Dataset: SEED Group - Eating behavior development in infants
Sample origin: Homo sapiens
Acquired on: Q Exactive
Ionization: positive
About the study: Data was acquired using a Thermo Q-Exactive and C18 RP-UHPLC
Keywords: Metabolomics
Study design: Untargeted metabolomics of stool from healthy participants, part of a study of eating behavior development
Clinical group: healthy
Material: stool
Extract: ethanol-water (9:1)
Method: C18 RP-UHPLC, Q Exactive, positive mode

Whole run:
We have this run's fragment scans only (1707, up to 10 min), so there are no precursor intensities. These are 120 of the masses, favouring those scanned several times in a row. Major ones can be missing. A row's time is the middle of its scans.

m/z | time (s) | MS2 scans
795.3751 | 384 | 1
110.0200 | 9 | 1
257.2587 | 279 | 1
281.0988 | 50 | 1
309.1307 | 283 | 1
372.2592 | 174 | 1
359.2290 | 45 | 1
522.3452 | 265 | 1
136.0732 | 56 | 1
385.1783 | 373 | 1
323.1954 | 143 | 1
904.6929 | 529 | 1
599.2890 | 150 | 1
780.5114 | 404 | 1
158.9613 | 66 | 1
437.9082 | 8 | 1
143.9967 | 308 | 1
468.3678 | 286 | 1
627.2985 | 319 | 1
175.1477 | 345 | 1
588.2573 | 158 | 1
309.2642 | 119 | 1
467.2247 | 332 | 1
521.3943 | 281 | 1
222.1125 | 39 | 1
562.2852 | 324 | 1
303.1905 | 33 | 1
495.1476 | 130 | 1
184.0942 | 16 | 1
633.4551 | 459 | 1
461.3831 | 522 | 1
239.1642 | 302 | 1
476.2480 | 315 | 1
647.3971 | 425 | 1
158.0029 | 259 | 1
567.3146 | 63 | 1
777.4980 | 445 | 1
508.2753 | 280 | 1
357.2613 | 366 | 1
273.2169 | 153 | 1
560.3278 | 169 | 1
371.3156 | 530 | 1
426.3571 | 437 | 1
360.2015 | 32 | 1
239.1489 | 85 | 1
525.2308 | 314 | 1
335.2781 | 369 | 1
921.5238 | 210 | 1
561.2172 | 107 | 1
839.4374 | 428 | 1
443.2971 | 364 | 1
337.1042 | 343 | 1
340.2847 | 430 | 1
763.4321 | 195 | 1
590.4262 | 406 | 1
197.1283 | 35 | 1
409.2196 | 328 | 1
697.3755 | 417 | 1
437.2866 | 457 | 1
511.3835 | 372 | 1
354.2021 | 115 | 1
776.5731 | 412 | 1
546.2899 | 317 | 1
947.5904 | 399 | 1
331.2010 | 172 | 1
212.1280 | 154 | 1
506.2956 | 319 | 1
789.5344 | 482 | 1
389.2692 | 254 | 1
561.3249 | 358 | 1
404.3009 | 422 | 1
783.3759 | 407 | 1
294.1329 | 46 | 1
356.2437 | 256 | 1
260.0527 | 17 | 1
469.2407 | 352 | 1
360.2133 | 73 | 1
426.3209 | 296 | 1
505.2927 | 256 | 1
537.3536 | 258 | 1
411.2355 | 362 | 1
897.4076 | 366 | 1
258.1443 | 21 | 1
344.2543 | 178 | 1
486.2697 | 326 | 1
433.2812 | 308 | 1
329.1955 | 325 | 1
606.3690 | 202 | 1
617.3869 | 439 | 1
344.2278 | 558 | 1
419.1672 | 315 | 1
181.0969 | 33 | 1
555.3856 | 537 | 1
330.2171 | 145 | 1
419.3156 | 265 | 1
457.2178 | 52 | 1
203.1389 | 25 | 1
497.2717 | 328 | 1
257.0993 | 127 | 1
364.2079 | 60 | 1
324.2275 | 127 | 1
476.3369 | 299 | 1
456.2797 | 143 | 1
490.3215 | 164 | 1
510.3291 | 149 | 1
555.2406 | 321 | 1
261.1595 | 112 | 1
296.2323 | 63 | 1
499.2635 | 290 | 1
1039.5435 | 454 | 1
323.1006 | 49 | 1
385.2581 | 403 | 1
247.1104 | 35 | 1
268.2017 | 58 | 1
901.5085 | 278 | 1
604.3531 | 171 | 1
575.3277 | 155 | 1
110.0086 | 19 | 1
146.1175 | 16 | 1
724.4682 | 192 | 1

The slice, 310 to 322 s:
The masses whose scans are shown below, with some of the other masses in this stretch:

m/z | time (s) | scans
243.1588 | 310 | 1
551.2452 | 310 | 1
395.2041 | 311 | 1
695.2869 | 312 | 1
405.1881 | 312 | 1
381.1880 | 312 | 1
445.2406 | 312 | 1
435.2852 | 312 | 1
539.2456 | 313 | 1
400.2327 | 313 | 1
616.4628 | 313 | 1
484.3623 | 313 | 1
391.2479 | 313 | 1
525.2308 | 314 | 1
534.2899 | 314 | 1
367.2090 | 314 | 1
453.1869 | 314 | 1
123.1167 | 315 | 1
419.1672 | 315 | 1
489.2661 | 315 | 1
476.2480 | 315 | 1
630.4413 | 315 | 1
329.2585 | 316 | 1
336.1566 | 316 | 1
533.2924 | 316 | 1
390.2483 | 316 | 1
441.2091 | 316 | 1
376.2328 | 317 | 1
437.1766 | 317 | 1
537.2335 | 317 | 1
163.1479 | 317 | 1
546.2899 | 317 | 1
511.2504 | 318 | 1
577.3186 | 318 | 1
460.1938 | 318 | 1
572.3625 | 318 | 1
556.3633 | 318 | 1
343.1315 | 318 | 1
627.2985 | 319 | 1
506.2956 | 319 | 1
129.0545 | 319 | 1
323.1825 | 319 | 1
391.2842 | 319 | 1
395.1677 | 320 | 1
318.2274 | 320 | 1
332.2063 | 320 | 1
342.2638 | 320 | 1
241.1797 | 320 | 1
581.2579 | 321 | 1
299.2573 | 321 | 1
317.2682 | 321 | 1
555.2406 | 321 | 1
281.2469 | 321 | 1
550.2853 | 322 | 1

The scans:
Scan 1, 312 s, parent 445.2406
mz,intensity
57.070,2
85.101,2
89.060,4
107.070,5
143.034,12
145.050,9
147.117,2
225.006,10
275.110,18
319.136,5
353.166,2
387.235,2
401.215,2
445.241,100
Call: [M+Na]+ of C20H38O9; a weak lead is CCCCCCCC(=O)OCCOCCOCCOCCOCCOCC(=O)O or something close to it. This scan alone may not settle the call.
Assigned peaks: 57.070 C4H9+; 85.101 C6H13+; 89.060 C4H9O2+; 107.070 C4H11O3+; 143.034 C6H7O4+; 145.050 C6H9O4+; 147.117 C11H15+; 275.110 C10H20NaO7+; 319.136 C12H24NaO8+; 387.235 C18H36NaO7+; 401.215 C18H34NaO8+; 445.241 precursor
Ranked candidates for C20H38O9 [M+Na]+: CCCCCCCC(=O)OCCOCCOCCOCCOCCOCC(=O)O 39%; CCCCC(CC)C(=O)OCCOCCOCCOCCOCCOCC(=O)O 13%; other 48%

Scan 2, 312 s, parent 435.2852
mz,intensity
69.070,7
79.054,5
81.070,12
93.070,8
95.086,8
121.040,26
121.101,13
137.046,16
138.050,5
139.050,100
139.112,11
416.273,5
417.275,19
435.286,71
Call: Composition C24H39N2O5+; not identified further.
Assigned peaks: 69.070 C5H9+; 79.054 C6H7+; 81.070 C6H9+; 93.070 C7H9+; 95.086 C7H11+; 121.040 C6H5N2O+; 121.101 C9H13+; 139.050 C6H7N2O2+; 139.112 C9H15O+; 417.275 C24H37N2O4+; 435.286 precursor

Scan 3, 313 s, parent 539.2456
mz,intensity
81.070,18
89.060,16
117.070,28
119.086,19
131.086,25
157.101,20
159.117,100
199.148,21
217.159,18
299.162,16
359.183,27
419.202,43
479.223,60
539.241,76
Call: Tentative formulas, best first: C31H39O6S+, score 0.14. Neutral losses: C6H12O6 to 359.183. Fragments with one fitting formula: 159.117 C12H15+, 157.101 C12H13+, 131.086 C10H11+, 119.086 C9H11+, 117.070 C9H9+, 89.060 C4H9O2+, 81.070 C6H9+. Commonly read as 89.060 (polyethylene glycol unit), though other structures fit.

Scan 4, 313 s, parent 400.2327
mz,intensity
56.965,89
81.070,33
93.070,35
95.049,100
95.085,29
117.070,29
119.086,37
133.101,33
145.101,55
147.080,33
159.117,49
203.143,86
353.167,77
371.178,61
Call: C20H34NO7+; most likely C20H30O7 as [M+NH4]+. No structure assigned.
Assigned peaks: 81.070 C6H9+; 93.070 C7H9+; 95.049 C6H7O+; 95.085 C7H11+; 117.070 C9H9+; 119.086 C9H11+; 145.101 C11H13+; 147.080 C10H11O+; 159.117 C12H15+; 203.143 C14H19O+

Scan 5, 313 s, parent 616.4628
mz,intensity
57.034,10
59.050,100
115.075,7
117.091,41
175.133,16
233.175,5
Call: Likely PPG (10), CC(O)COC(C)COC(C)COC(C)COC(C)COC(C)COC(C)COC(C)COC(C)COC(C)CO (C30H62O11, [M+NH4]+). Class: Organooxygen compounds.
Assigned peaks: 57.034 C3H5O+; 59.050 C3H7O+; 115.075 C6H11O2+; 117.091 C6H13O2+; 175.133 C9H19O3+; 233.175 C12H25O4+
Ranked candidates for C30H62O11 [M+NH4]+: PPG (10), CC(O)COC(C)COC(C)COC(C)COC(C)COC(C)COC(C)COC(C)COC(C)COC(C)CO 81%; CC(O)COC(C)COC(C)COC(C)COC(C)COCC(C)OCC(C)OCC(C)OCC(C)OCC(C)O 6%; other 13%

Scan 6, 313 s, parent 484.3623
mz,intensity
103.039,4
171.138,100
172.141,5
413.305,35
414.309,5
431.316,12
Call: C27H50NO6+; most likely C27H46O6 as [M+NH4]+. No structure assigned. Class: Steroids and steroid derivatives.
Assigned peaks: 103.039 C4H7O3+; 171.138 C10H19O2+; 413.305 C27H41O3+; 431.316 C27H43O4+
Ranked candidates for C27H46O6 [M+NH4]+: CC(CCC(O)C(C)C(=O)O)C1CCC2C3C(O)CC4CC(O)CCC4(C)C3CC(O)C12C 12%; CC(CCCC(C)(O)C(=O)O)C1CCC2C3C(O)CC4CC(O)CCC4(C)C3CC(O)C12C 6%; CC(CCC(O)C(C)C1C(O)CC2C3C(O)CC4CC(O)CCC4(C)C3CCC21C)C(=O)O 3%; other 79%

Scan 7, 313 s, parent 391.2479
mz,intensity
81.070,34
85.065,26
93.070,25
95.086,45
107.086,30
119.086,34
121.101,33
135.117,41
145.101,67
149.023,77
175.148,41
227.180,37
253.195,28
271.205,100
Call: C23H35O5+; most likely C23H34O5 as [M+H]+. No structure assigned. Class: Steroids and steroid derivatives.
Assigned peaks: 81.070 C6H9+; 85.065 C5H9O+; 93.070 C7H9+; 95.086 C7H11+; 107.086 C8H11+; 119.086 C9H11+; 121.101 C9H13+; 135.117 C10H15+; 145.101 C11H13+; 149.023 C8H5O3+; 175.148 C13H19+; 227.180 C17H23+; 253.195 C19H25+; 271.205 C19H27O+

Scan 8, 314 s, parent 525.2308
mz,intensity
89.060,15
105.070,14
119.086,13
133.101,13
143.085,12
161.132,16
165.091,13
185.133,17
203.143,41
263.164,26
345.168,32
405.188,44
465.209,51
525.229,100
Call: C24H38NaO11+; most likely C24H38O11 as [M+Na]+. No structure assigned.
Assigned peaks: 89.060 C4H9O2+; 105.070 C8H9+; 119.086 C9H11+; 143.085 C11H11+; 161.132 C12H17+; 165.091 C10H13O2+; 185.133 C14H17+; 203.143 C14H19O+; 263.164 C16H23O3+; 345.168 C18H26NaO5+; 405.188 C20H30NaO7+; 465.209 C22H34NaO9+; 525.229 precursor

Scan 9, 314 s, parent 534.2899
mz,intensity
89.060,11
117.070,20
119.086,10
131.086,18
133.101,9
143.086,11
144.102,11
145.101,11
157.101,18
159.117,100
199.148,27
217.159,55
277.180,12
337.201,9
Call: C25H44NO11+; most likely C25H40O11 as [M+NH4]+. No structure assigned.
Assigned peaks: 89.060 C4H9O2+; 117.070 C9H9+; 119.086 C9H11+; 131.086 C10H11+; 143.086 C11H11+; 145.101 C11H13+; 157.101 C12H13+; 159.117 C12H15+; 199.148 C15H19+; 217.159 C15H21O+; 277.180 C17H25O3+; 337.201 C19H29O5+

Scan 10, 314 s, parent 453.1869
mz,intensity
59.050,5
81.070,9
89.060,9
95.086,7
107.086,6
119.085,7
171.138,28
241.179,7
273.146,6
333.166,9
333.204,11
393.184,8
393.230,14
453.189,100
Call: Fragments with one fitting formula: 171.138 C10H19O2+, 119.085 C9H11+, 107.086 C8H11+, 95.086 C7H11+, 89.060 C4H9O2+, 81.070 C6H9+, 59.050 C3H7O+. Commonly read as 89.060 (polyethylene glycol unit), though other structures fit.

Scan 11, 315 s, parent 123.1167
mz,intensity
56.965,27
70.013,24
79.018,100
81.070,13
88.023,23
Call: Best ion formula, uncertain: C9H15+. Much of the strong signal is not assigned to this ion.

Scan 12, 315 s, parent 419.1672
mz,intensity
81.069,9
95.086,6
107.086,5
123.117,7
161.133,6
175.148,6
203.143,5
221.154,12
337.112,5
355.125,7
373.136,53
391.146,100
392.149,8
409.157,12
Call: Fragments with one fitting formula: 161.133 C12H17+, 123.117 C9H15+, 107.086 C8H11+, 95.086 C7H11+, 81.069 C6H9+.

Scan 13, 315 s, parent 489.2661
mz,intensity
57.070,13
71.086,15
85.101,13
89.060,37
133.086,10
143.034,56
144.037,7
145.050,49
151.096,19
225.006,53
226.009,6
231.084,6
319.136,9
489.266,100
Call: C22H42NaO10+; most likely C22H42O10 as [M+Na]+. No structure assigned.
Assigned peaks: 57.070 C4H9+; 71.086 C5H11+; 85.101 C6H13+; 89.060 C4H9O2+; 143.034 C6H7O4+; 145.050 C6H9O4+; 151.096 C6H15O4+; 231.084 C8H16NaO6+; 319.136 C12H24NaO8+; 489.266 precursor
Ranked candidates for C22H42O10 [M+Na]+: CCCCCCCC(=O)OCCOCCOCCOCCOCCOCCOCC(=O)O 11%; CCCCC(CC)C(=O)OCCOCCOCCOCCOCCOCCOCC(=O)O 10%; other 79%

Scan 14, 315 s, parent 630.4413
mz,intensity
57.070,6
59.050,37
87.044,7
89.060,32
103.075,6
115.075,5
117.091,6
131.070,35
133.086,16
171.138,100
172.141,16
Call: [M+NH4]+ of C30H60O12; best candidate, uncertain: CCCCCCCC(=O)OCCOCCOCCOCCOCCOCCOCCOCCOCCOCCOCC.
Assigned peaks: 57.070 C4H9+; 59.050 C3H7O+; 87.044 C4H7O2+; 89.060 C4H9O2+; 103.075 C5H11O2+; 115.075 C6H11O2+; 117.091 C6H13O2+; 131.070 C6H11O3+; 171.138 C10H19O2+
Ranked candidates for C30H60O12 [M+NH4]+: CCCCCCCC(=O)OCCOCCOCCOCCOCCOCCOCCOCCOCCOCCOCC 63%; other 37%

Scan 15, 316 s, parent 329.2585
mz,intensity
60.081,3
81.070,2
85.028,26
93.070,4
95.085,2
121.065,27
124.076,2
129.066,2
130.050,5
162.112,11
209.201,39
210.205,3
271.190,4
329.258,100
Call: Best ion formula, uncertain: C21H33N2O+.
Assigned peaks: 60.081 C3H10N+; 81.070 C6H9+; 93.070 C7H9+; 95.085 C7H11+; 121.065 C8H9O+; 124.076 C7H10NO+; 209.201 C13H25N2+; 329.258 precursor

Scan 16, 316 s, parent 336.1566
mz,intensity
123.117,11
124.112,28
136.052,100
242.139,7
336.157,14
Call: Best ion formula, uncertain: C15H27ClNO5+.
Assigned peaks: 123.117 C9H15+; 124.112 C8H14N+; 136.052 C5H11ClNO+; 242.139 C12H20NO4+; 336.157 precursor
Ranked candidates for C15H26ClNO5 [M+H]+: CC1(C)CC(OC(=O)CCC(=O)O)CC(C)(C)N1OCCCl (in silico) 15%; other 85%

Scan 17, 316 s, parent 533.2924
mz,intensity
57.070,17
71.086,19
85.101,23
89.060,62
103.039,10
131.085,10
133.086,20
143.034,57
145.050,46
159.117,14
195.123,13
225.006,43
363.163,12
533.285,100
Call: Tentative formulas, best first: C30H45O6S+, score 0.39. Fragments with one fitting formula: 159.117 C12H15+, 131.085 C10H11+, 103.039 C4H7O3+, 89.060 C4H9O2+, 85.101 C6H13+, 71.086 C5H11+, 57.070 C4H9+. Commonly read as 89.060 (polyethylene glycol unit), though other structures fit.

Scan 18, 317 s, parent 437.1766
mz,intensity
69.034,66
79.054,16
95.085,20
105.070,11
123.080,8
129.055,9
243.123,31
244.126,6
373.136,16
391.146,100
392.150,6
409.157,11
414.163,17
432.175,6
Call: Fragments with one fitting formula: 129.055 C6H9O3+, 123.080 C8H11O+, 105.070 C8H9+, 95.085 C7H11+, 79.054 C6H7+, 69.034 C4H5O+.

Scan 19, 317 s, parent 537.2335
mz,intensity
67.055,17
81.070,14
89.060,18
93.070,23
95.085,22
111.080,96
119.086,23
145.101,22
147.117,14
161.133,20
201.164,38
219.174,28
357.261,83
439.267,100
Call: Best ion formula, uncertain: C22H42NaO11S+. This ion alone may not settle the call.
Assigned peaks: 67.055 C5H7+; 81.070 C6H9+; 89.060 C4H9O2+; 93.070 C7H9+; 95.085 C7H11+; 111.080 C7H11O+; 119.086 C9H11+; 145.101 C11H13+; 147.117 C11H15+; 161.133 C12H17+; 201.164 C15H21+; 219.174 C15H23O+; 357.261 C18H38NaO5+; 439.267 C22H40NaO7+

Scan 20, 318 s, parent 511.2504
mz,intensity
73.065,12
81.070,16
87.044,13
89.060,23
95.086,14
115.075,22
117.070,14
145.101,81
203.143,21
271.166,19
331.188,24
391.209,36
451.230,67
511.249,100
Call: [M+Na]+ of C24H40O10; a weak lead is (4,6,8,10-tetraacetyloxy-7-propylundecan-2-yl) acetate, CCCC(C(CC(C)OC(C)=O)OC(C)=O)C(CC(CC(C)OC(C)=O)OC(C)=O)OC(C)=O or something close to it.
Assigned peaks: 73.065 C4H9O+; 81.070 C6H9+; 87.044 C4H7O2+; 89.060 C4H9O2+; 95.086 C7H11+; 115.075 C6H11O2+; 117.070 C9H9+; 145.101 C11H13+; 203.143 C14H19O+; 271.166 C16H24NaO2+; 331.188 C18H28NaO4+; 391.209 C20H32NaO6+; 451.230 C22H36NaO8+; 511.249 precursor
Ranked candidates for C24H40O10 [M+Na]+: (4,6,8,10-tetraacetyloxy-7-propylundecan-2-yl) acetate, CCCC(C(CC(C)OC(C)=O)OC(C)=O)C(CC(CC(C)OC(C)=O)OC(C)=O)OC(C)=O 11%; other 89%

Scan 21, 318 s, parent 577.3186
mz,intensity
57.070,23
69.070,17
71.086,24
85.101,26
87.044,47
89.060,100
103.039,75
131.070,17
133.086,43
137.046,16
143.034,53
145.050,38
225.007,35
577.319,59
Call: Best ion formula, uncertain: C26H50NaO12+. This scan alone may not settle the call.
Assigned peaks: 57.070 C4H9+; 69.070 C5H9+; 71.086 C5H11+; 85.101 C6H13+; 87.044 C4H7O2+; 89.060 C4H9O2+; 103.039 C4H7O3+; 131.070 C6H11O3+; 143.034 C6H7O4+; 145.050 C6H9O4+; 577.319 precursor
Ranked candidates for C26H50O12 [M+Na]+: CCCCCCCC(=O)OCCOCCOCCOCCOCCOCCOCCOCCOCC(=O)O 21%; CCCCC(CC)C(=O)OCCOCCOCCOCCOCCOCCOCCOCCOCC(=O)O 12%; other 67%

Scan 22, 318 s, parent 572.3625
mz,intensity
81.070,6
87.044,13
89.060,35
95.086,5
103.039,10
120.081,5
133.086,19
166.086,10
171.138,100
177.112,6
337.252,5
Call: C26H54NO12+; most likely C26H50O12 as [M+NH4]+. No structure assigned. Class: Carboxylic acids and derivatives.
Assigned peaks: 81.070 C6H9+; 87.044 C4H7O2+; 89.060 C4H9O2+; 95.086 C7H11+; 103.039 C4H7O3+; 166.086 C9H12NO2+; 171.138 C10H19O2+; 177.112 C8H17O4+
Ranked candidates for C26H50O12 [M+NH4]+: CCCCCCCC(=O)OCCOCCOCCOCCOCCOCCOCCOCCOCC(=O)O 46%; CCCCC(CC)C(=O)OCCOCCOCCOCCOCCOCCOCCOCCOCC(=O)O 10%; other 44%

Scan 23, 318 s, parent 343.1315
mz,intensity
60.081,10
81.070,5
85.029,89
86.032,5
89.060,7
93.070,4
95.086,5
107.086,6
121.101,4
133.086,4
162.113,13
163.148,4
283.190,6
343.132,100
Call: Tentative formulas, best first: C15H23N2O5S+, score 0.12. Fragments with one fitting formula: 162.113 C7H16NO3+, 107.086 C8H11+, 95.086 C7H11+, 89.060 C4H9O2+, 85.029 C4H5O2+, 81.070 C6H9+, 60.081 C3H10N+. Commonly read as 85.029 (the acylcarnitine marker), though other structures fit.

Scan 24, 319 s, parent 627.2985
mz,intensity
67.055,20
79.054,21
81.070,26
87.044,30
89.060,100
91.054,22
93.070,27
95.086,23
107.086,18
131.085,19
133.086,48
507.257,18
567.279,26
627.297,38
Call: C29H48NaO13+; most likely C29H48O13 as [M+Na]+. No structure assigned. This ion alone may not settle the call.
Assigned peaks: 67.055 C5H7+; 79.054 C6H7+; 81.070 C6H9+; 87.044 C4H7O2+; 89.060 C4H9O2+; 91.054 C7H7+; 93.070 C7H9+; 95.086 C7H11+; 107.086 C8H11+; 131.085 C10H11+; 627.297 precursor

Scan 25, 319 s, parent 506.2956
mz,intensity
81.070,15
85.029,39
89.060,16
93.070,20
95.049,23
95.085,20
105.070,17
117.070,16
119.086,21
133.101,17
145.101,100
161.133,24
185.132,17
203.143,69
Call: Elutes with scan 20, and together they fit one molecule, C24H40O10, as [M+Na]+ there and [M+NH4]+ here. So this ion is probably C24H44NO10+.
Assigned peaks: 81.070 C6H9+; 85.029 C4H5O2+; 89.060 C4H9O2+; 93.070 C7H9+; 95.049 C6H7O+; 95.085 C7H11+; 105.070 C8H9+; 117.070 C9H9+; 119.086 C9H11+; 145.101 C11H13+; 161.133 C12H17+; 185.132 C14H17+; 203.143 C14H19O+

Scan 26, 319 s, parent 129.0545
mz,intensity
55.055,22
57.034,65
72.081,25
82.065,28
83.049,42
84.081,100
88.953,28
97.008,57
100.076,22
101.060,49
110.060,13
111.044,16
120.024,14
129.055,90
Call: Neutral losses: H2O to 111.044, CO to 101.060, CH2O2 to 83.049, C2H2O3 to 55.055. Fragments with one fitting formula: 111.044 C6H7O2+, 101.060 C5H9O2+, 83.049 C5H7O+, 57.034 C3H5O+, 55.055 C4H7+.

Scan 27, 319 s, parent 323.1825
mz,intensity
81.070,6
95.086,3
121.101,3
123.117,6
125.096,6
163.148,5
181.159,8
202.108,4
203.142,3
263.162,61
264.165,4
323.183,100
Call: C16H28NaO5+; most likely C16H28O5 as [M+Na]+. No structure assigned.
Assigned peaks: 81.070 C6H9+; 95.086 C7H11+; 121.101 C9H13+; 123.117 C9H15+; 125.096 C8H13O+; 163.148 C12H19+; 181.159 C12H21O+; 203.142 C12H20NaO+; 263.162 C14H24NaO3+; 323.183 precursor

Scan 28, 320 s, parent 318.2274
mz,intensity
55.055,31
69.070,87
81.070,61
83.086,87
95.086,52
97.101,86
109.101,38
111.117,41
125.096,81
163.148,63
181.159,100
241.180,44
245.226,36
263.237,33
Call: Appears at about the same time as scan 27, and the two masses fit one molecule, C16H28O5, as [M+Na]+ there and [M+NH4]+ here. That would make the ion C16H32NO5+.
Assigned peaks: 55.055 C4H7+; 69.070 C5H9+; 81.070 C6H9+; 83.086 C6H11+; 95.086 C7H11+; 97.101 C7H13+; 109.101 C8H13+; 111.117 C8H15+; 125.096 C8H13O+; 163.148 C12H19+; 181.159 C12H21O+; 241.180 C14H25O3+

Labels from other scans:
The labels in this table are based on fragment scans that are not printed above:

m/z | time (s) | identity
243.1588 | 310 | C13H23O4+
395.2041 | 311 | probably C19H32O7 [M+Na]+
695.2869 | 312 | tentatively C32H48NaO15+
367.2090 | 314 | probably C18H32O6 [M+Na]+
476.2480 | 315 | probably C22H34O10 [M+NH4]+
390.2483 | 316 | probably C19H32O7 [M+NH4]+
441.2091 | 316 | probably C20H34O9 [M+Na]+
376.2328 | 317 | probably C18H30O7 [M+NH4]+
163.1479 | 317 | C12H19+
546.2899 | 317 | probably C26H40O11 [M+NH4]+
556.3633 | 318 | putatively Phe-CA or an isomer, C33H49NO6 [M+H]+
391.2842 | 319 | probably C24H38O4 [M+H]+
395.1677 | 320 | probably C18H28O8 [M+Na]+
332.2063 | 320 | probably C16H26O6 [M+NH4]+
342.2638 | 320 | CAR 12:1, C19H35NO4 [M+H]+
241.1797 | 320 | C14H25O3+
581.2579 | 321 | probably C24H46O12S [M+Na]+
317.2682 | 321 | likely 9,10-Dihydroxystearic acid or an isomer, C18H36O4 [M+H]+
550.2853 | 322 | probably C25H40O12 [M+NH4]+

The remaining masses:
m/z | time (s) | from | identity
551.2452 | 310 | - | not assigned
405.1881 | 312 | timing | probably [M+Na]+ of the molecule that gives 400.2327 (C20H30O7)
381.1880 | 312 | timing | probably [M+Na]+ of the molecule that gives 376.2328 (C18H30O7)
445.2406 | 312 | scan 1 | tentatively CCCCCCCC(=O)OCCOCCOCCOCCOCCOCC(=O)O or an isomer, C20H38O9 [M+Na]+, usually a lab contaminant
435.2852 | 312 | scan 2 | C24H39N2O5+
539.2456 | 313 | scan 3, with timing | probably [M+Na]+ of the molecule that gives 534.2899 (C25H40O11)
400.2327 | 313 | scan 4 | probably C20H30O7 [M+NH4]+
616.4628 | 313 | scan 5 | likely PPG (10), C30H62O11 [M+NH4]+, usually a lab contaminant
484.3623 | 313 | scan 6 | probably C27H46O6 [M+NH4]+
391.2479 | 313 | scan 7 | probably C23H34O5 [M+H]+
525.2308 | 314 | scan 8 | probably C24H38O11 [M+Na]+
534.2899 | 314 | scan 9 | probably C25H40O11 [M+NH4]+
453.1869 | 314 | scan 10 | not assigned
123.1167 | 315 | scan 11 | tentatively C9H15+ (the spectrum may be mixed)
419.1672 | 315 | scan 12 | not assigned
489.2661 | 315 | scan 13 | probably C22H42O10 [M+Na]+
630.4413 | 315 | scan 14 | tentatively CCCCCCCC(=O)OCCOCCOCCOCCOCCOCCOCCOCCOCCOCCOCC, C30H60O12 [M+NH4]+, usually a lab contaminant
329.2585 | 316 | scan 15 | tentatively C21H33N2O+
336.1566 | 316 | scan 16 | tentatively C15H27ClNO5+
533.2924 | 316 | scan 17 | not assigned
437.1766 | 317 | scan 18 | not assigned
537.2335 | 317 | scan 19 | tentatively C22H42NaO11S+
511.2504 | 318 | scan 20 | tentatively (4,6,8,10-tetraacetyloxy-7-propylundecan-2-yl) acetate or an isomer, C24H40O10 [M+Na]+
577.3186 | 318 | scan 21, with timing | probably [M+Na]+ of the molecule that gives 572.3625 (C26H50O12)
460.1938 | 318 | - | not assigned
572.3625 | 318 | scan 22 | probably C26H50O12 [M+NH4]+
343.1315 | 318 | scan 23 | not assigned
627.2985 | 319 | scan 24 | probably C29H48O13 [M+Na]+
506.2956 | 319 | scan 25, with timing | probably [M+NH4]+ of the molecule that gives 511.2504 (C24H40O10)
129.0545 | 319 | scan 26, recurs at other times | not assigned (perhaps background, or a peak's tail)
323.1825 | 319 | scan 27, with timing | probably [M+Na]+ of the molecule that gives 318.2274 (C16H28O5)
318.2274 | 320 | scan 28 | probably C16H28O5 [M+NH4]+
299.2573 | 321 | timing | probably [M+H-H2O]+ of the molecule that gives 317.2682 (likely 9,10-Dihydroxystearic acid or an isomer)
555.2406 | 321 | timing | probably [M+Na]+ of the molecule that gives 550.2853 (C25H40O12)
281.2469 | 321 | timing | probably [M+H-2H2O]+ of the molecule that gives 317.2682 (likely 9,10-Dihydroxystearic acid or an isomer)

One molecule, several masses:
- At 313 s, 2 masses probably come from one molecule, C20H30O7: 400.2327 [M+NH4]+ and 405.1881 [M+Na]+.
- At 314 s, 2 masses probably come from one molecule, C25H40O11: 534.2899 [M+NH4]+ and 539.2456 [M+Na]+.
- At 317 s, 2 masses probably come from one molecule, C18H30O7: 376.2328 [M+NH4]+ and 381.1880 [M+Na]+.
- At 318 s, 2 masses probably come from one molecule, tentatively (4,6,8,10-tetraacetyloxy-7-propylundecan-2-yl) acetate or an isomer (C24H40O10): 511.2504 [M+Na]+ and 506.2956 [M+NH4]+.
- At 318 s, 2 masses probably come from one molecule, C26H50O12: 572.3625 [M+NH4]+ and 577.3186 [M+Na]+.
- At 320 s, 2 masses probably come from one molecule, C16H28O5: 318.2274 [M+NH4]+ and 323.1825 [M+Na]+.
- At 321 s, 3 masses probably come from one molecule, likely 9,10-Dihydroxystearic acid or an isomer (C18H36O4): 317.2682 [M+H]+, 299.2573 [M+H-H2O]+ and 281.2469 [M+H-2H2O]+.
- At 322 s, 2 masses probably come from one molecule, C25H40O12: 550.2853 [M+NH4]+ and 555.2406 [M+Na]+.